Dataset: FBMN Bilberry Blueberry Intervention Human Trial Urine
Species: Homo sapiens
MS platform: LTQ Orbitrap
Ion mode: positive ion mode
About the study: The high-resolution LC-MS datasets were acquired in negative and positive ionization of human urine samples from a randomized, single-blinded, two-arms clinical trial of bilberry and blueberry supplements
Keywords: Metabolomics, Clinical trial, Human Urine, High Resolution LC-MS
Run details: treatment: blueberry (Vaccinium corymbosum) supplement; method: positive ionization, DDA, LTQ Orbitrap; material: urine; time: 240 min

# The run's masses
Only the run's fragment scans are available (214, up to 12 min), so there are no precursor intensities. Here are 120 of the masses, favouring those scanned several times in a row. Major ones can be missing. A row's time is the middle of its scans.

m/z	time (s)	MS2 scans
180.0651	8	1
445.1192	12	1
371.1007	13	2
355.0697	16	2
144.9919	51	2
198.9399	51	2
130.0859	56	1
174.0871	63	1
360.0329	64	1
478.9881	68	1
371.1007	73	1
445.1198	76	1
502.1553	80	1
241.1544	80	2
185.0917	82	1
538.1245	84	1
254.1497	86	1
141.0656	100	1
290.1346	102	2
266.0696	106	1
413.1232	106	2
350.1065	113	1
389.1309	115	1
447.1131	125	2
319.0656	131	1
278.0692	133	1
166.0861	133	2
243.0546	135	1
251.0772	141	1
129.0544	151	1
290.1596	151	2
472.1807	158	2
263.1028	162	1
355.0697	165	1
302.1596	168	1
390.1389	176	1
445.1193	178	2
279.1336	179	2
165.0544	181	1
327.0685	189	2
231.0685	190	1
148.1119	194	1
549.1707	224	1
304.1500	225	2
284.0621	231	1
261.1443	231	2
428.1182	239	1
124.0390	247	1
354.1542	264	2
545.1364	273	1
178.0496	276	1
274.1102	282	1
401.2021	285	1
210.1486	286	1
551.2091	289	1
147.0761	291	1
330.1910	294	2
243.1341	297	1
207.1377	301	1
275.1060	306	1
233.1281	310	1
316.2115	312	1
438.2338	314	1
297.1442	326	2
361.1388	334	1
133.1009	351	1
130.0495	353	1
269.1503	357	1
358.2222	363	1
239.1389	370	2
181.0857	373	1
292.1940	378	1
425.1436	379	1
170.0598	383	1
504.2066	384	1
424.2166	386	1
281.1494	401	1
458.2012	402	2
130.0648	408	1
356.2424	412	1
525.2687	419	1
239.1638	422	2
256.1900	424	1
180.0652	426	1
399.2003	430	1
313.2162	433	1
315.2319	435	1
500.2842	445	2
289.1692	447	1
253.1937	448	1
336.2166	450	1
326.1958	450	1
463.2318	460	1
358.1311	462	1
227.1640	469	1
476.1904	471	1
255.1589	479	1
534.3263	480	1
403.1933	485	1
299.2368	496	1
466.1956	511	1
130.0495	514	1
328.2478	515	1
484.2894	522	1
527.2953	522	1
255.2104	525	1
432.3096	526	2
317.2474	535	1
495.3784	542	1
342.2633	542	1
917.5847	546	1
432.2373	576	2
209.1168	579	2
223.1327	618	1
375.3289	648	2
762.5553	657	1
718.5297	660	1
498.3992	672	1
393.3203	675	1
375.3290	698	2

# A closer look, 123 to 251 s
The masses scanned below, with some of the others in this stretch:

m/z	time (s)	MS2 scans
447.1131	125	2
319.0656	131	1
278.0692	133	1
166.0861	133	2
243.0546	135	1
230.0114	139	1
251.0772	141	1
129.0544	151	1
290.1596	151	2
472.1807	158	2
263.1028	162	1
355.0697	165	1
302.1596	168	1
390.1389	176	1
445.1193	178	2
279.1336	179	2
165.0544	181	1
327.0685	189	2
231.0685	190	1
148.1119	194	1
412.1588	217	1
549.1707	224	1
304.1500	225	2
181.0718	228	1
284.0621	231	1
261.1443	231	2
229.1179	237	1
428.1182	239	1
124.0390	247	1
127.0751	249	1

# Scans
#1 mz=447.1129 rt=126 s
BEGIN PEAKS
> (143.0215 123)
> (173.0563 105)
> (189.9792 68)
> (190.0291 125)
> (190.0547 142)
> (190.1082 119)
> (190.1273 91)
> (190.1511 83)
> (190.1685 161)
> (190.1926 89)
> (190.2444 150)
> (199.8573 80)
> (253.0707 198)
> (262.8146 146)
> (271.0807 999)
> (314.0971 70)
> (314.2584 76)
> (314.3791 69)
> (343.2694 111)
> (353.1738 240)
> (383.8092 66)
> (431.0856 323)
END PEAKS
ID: Best ion formula, uncertain: C18H23O13+.

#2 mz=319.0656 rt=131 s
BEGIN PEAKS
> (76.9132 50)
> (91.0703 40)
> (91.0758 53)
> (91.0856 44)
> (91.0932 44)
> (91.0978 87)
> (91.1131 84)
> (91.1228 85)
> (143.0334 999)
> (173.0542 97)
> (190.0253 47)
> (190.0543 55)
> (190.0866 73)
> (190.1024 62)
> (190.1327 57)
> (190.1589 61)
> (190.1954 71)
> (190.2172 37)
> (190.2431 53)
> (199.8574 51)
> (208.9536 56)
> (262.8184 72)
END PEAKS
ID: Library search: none. No formula scored well.

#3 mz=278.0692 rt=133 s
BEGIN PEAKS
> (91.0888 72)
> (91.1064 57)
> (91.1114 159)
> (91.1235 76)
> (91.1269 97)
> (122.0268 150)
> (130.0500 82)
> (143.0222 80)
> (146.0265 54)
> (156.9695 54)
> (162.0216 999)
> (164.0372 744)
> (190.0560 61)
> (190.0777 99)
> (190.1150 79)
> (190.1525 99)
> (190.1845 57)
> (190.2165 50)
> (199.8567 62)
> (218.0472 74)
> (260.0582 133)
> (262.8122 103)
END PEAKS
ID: Best ion formula, uncertain: C10H16NO6S+. Estimated probability 0.82.
Annotated peaks: 260.0582 = C10H14NO5S+; 218.0472 = C8H12NO4S+; 164.0372 = C5H10NO3S+; 162.0216 = C5H8NO3S+; 146.0265 = C5H8NO2S+; 130.0500 = C5H8NO3+; 122.0268 = C3H8NO2S+

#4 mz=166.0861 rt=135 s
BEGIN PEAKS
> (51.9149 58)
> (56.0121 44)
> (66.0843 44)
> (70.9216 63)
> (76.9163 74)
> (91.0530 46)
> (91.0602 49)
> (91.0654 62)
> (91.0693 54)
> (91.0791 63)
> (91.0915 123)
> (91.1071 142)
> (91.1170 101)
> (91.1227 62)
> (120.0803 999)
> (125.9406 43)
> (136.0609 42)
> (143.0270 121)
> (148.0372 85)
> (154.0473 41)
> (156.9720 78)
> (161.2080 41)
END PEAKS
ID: C9H12NO2+; most likely C9H11NO2 as [M+H]+. No structure assigned. Estimated probability 0.99.
Annotated peaks: 120.0803 = C8H10N+; 91.0530 = C7H7+; 56.0121 = C2H2NO+

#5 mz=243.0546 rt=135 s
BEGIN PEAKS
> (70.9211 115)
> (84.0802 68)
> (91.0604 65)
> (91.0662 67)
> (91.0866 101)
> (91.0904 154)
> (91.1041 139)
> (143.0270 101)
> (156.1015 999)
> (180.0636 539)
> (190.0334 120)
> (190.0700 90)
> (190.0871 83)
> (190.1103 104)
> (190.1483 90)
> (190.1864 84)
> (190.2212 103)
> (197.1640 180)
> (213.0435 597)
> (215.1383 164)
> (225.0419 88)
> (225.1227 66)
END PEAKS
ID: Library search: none. No formula scored well. Losses from the precursor: CH2O to 213.0435.

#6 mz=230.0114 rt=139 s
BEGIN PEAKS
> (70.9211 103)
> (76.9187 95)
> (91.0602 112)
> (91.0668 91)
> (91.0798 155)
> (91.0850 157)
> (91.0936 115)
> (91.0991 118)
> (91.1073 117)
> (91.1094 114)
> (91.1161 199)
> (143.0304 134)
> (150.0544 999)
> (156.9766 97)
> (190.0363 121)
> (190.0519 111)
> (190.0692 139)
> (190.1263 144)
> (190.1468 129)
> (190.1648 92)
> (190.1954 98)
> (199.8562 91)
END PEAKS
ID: Best ion formula, uncertain: C8H8NO5S+. Some main peaks are unassigned, so the spectrum may be mixed.

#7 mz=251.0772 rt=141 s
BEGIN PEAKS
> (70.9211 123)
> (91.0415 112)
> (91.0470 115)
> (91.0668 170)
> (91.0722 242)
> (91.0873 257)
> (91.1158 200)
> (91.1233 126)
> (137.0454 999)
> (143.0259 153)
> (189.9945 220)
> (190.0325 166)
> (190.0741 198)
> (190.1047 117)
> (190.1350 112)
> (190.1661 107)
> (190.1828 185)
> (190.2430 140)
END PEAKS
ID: The ion is C10H11N4O4+. This scan alone may not settle the call. Some main peaks are unassigned, so the spectrum may be mixed.

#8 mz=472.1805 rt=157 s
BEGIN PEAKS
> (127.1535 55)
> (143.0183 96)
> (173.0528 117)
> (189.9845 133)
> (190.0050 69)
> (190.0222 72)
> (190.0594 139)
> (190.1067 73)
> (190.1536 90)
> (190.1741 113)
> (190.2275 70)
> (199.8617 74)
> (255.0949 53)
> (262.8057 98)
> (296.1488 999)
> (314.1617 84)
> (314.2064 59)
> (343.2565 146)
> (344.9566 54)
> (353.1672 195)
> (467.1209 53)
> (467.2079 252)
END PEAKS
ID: Best ion formula, uncertain: C21H30NO11+.

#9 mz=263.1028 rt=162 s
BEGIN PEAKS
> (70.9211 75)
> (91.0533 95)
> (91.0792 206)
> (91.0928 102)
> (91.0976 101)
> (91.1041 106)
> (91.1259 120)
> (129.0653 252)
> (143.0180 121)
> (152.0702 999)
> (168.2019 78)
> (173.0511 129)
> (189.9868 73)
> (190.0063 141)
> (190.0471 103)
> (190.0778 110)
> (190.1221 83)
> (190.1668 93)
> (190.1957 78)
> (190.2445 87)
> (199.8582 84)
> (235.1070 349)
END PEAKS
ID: Best ion formula, uncertain: C13H15N2O4+. Estimated probability 0.57.
Annotated peaks: 235.1070 = C12H15N2O3+; 152.0702 = C8H10NO2+; 129.0653 = C5H9N2O2+; 91.0533 = C7H7+

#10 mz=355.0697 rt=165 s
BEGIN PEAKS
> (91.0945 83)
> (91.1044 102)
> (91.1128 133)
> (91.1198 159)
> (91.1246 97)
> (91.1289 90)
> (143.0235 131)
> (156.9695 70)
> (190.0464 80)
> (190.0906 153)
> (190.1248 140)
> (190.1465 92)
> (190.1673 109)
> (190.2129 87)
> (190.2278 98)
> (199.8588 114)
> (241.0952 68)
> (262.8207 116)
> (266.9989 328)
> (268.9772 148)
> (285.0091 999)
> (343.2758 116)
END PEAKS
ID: Likely siloxane background ion. This scan alone may not settle the call. Estimated probability 0.93.

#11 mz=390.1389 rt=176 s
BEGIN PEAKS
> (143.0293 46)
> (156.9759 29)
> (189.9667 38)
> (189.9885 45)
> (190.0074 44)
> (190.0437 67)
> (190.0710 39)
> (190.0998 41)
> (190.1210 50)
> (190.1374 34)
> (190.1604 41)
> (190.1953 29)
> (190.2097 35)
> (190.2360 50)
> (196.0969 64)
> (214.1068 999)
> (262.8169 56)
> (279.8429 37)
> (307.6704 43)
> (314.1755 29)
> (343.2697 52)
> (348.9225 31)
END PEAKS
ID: Best ion formula, uncertain: C16H24NO10+. Estimated probability 0.82.
Annotated peaks: 214.1068 = C10H16NO4+; 196.0969 = C10H14NO3+

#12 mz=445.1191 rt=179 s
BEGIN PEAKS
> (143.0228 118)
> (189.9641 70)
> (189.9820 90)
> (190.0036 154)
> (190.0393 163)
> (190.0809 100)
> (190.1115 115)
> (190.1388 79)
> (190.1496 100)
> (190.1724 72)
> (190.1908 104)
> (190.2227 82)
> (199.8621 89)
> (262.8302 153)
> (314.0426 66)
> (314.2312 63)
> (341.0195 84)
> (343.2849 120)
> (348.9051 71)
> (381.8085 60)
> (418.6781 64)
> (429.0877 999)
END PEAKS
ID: Likely siloxane background ion. This scan alone may not settle the call. Estimated probability 0.93.

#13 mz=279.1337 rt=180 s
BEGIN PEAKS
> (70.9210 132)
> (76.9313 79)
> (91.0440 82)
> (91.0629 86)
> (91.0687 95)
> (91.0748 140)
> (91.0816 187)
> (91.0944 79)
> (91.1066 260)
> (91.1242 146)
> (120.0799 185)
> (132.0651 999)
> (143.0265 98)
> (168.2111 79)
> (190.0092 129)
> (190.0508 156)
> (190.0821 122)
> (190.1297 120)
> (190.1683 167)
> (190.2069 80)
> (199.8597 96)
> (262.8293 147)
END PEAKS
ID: Best ion formula, uncertain: C14H19N2O4+.

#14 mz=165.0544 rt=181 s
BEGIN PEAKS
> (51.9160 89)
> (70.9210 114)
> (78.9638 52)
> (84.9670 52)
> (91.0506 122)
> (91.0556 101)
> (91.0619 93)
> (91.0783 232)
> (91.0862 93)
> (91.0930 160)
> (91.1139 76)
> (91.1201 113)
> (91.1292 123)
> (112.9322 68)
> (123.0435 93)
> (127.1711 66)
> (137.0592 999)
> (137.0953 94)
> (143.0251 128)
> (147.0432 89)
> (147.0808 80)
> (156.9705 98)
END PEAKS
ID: The ion is C9H9O3+.

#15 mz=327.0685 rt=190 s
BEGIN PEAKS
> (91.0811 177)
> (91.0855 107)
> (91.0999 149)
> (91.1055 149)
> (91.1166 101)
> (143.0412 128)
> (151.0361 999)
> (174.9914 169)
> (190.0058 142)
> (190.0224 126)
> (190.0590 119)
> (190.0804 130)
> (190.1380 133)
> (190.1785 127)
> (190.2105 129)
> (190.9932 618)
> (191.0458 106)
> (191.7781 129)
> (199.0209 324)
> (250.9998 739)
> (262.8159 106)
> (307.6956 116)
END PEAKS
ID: Best ion formula, uncertain: C12H16NaO9+. Some main peaks are unassigned, so the spectrum may be mixed.

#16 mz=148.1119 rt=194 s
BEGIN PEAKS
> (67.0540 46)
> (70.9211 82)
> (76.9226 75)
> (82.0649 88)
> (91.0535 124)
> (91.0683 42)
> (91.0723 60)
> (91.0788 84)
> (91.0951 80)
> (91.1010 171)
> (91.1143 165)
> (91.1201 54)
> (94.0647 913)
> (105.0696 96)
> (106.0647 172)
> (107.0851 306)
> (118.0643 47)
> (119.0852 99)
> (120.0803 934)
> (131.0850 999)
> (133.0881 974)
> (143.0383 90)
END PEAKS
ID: The ion is C10H14N+. Estimated probability 1.00.
Annotated peaks: 131.0850 = C10H11+; 120.0803 = C8H10N+; 119.0852 = C9H11+; 118.0643 = C8H8N+; 107.0851 = C8H11+; 106.0647 = C7H8N+; 105.0696 = C8H9+; 94.0647 = C6H8N+; 91.0535 = C7H7+; 82.0649 = C5H8N+; 67.0540 = C5H7+

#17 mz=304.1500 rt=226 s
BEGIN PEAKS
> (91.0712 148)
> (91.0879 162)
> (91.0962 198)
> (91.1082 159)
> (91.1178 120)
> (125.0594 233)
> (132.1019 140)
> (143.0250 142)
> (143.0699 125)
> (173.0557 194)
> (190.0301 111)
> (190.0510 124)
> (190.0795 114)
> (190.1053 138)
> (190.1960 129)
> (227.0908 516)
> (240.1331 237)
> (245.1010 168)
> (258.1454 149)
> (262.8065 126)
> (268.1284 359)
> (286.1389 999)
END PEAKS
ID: Best ion formula, uncertain: C12H22N3O6+. Estimated probability 0.88.
Possible structures for C12H21N3O6 [M+H]+ (probability): 1,3,5-tris(2-hydroxypropyl)-1,3,5-triazinane-2,4,6-trione, CC(O)Cn1c(=O)n(CC(C)O)c(=O)n(CC(C)O)c1=O, p=0.19; none of these, p=0.81
Annotated peaks: 286.1389 = C12H20N3O5+; 268.1284 = C12H18N3O4+; 245.1010 = C11H17O6+; 240.1331 = C11H18N3O3+; 227.0908 = C11H15O5+; 173.0557 = C6H9N2O4+; 143.0699 = C7H11O3+; 132.1019 = C6H14NO2+; 125.0594 = C7H9O2+

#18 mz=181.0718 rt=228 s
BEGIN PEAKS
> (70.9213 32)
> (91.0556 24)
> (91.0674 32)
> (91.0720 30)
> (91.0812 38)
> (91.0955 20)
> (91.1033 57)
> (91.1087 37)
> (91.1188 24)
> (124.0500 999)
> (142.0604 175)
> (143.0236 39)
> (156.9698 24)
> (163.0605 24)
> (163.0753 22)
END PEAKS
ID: C7H9N4O2+; most likely C7H8N4O2 as [M+H]+. No structure assigned. Estimated probability 0.94.
Possible structures for C7H8N4O2 [M+H]+ (probability): Theophylline, Cn1c(=O)c2[nH]cnc2n(C)c1=O, p=0.44; Paraxanthine, Cn1c(O)nc2ncn(C)c2c1=O, p=0.22; Cn1c2ncnc-2c(O)n(C)c1=O, p=0.07; none of these, p=0.27
Annotated peaks: 142.0604 = C5H8N3O2+; 124.0500 = C5H6N3O+

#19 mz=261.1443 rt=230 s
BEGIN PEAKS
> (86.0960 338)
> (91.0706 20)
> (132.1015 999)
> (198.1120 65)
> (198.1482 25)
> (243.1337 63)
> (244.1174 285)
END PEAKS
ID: [M+H]+ of C11H20N2O5; a weak lead is 2-[[(4S)-4-amino-4-carboxybutanoyl]amino]hexanoic acid, CCCCC(NC(=O)CCC(N)C(=O)O)C(=O)O or something close to it. Estimated probability 0.53. Class: Carboxylic acids and derivatives.
Annotated peaks: 244.1174 = C11H18NO5+; 243.1337 = C11H19N2O4+; 198.1120 = C10H16NO3+; 132.1015 = C6H14NO2+; 86.0960 = C5H12N+

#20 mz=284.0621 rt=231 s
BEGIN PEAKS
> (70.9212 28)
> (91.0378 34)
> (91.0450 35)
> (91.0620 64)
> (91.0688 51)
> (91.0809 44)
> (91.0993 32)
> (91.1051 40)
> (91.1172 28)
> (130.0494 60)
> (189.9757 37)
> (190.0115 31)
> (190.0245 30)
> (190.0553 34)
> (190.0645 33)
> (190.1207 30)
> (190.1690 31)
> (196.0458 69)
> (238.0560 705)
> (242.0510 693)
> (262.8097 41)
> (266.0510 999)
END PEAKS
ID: Ion C9H10N5O6+; neutral C9H9N5O6, RDBE 8; structure open.
Annotated peaks: 266.0510 = C9H8N5O5+; 242.0510 = C7H8N5O5+; 238.0560 = C8H8N5O4+; 196.0458 = C6H6N5O3+; 130.0494 = C5H8NO3+

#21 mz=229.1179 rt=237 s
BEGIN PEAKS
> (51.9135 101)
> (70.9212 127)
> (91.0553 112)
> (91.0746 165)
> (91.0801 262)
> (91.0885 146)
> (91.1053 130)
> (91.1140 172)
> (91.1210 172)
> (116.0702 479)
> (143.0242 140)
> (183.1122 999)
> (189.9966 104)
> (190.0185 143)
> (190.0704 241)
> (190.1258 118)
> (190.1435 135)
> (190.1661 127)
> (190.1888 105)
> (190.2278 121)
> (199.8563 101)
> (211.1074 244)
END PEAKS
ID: The ion is C10H17N2O4+. Some main peaks are unassigned, so the spectrum may be mixed.

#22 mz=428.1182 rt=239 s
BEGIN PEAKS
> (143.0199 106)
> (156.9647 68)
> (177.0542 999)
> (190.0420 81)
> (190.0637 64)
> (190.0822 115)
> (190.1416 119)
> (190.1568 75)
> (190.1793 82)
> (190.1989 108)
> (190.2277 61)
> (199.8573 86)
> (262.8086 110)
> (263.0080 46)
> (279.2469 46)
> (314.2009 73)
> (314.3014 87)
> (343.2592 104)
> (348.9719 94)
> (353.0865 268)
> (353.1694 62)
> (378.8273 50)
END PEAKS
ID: The ion is C18H22NO11+. Estimated probability 0.96. Class: Carboxylic acids and derivatives. This scan alone may not settle the call.
Annotated peaks: 353.0865 = C16H17O9+; 190.0637 = C14H8N+; 177.0542 = C10H9O3+

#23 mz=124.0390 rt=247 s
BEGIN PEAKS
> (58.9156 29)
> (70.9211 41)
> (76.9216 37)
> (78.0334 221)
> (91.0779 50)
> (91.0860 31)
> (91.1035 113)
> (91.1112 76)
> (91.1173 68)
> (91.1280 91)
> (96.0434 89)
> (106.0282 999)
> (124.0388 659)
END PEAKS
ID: C6H6NO2+; most likely C6H5NO2 as [M+H]+. No structure assigned. This scan alone may not settle the call. Estimated probability 0.84.
Annotated peaks: 124.0388 = precursor; 106.0282 = C6H4NO+; 96.0434 = C5H6NO+; 78.0334 = C5H4N+

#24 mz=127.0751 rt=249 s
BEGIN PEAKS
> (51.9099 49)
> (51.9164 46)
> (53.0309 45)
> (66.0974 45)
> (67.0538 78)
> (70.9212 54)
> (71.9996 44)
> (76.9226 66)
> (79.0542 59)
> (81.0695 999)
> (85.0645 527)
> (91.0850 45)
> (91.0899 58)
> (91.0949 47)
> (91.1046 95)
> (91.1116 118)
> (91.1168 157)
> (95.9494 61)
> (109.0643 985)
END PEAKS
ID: C7H11O2+; most likely C7H10O2 as [M+H]+. No structure assigned. This scan alone may not settle the call. Estimated probability 0.85.
Annotated peaks: 109.0643 = C7H9O+; 85.0645 = C5H9O+; 81.0695 = C6H9+; 79.0542 = C6H7+; 67.0538 = C5H7+

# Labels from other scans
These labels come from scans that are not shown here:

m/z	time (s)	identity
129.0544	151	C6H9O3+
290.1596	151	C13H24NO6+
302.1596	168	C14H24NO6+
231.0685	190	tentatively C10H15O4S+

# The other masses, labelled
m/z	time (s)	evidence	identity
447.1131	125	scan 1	tentatively C18H23O13+
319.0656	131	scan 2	not assigned
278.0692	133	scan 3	tentatively C10H16NO6S+
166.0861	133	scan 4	probably C9H11NO2 [M+H]+
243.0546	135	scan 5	not assigned
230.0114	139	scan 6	tentatively C8H8NO5S+ (the spectrum may be mixed)
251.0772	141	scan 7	probably C10H11N4O4+ (the spectrum may be mixed)
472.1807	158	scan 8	tentatively C21H30NO11+
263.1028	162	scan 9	tentatively C13H15N2O4+
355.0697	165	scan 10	probably a siloxane background ion
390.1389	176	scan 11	tentatively C16H24NO10+
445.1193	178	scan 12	probably a siloxane background ion
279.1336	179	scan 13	tentatively C14H19N2O4+
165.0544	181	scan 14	probably C9H9O3+
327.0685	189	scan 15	tentatively C12H16NaO9+ (the spectrum may be mixed)
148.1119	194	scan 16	C10H14N+
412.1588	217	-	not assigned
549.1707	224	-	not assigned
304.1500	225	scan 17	tentatively C12H22N3O6+
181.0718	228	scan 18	probably C7H8N4O2 [M+H]+
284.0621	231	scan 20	C9H10N5O6+
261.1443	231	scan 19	tentatively 2-[[(4S)-4-amino-4-carboxybutanoyl]amino]hexanoic acid or an isomer, C11H20N2O5 [M+H]+
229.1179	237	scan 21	probably C10H17N2O4+ (the spectrum may be mixed)
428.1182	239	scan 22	probably C18H22NO11+
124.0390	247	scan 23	probably C6H5NO2 [M+H]+
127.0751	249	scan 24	probably C7H10O2 [M+H]+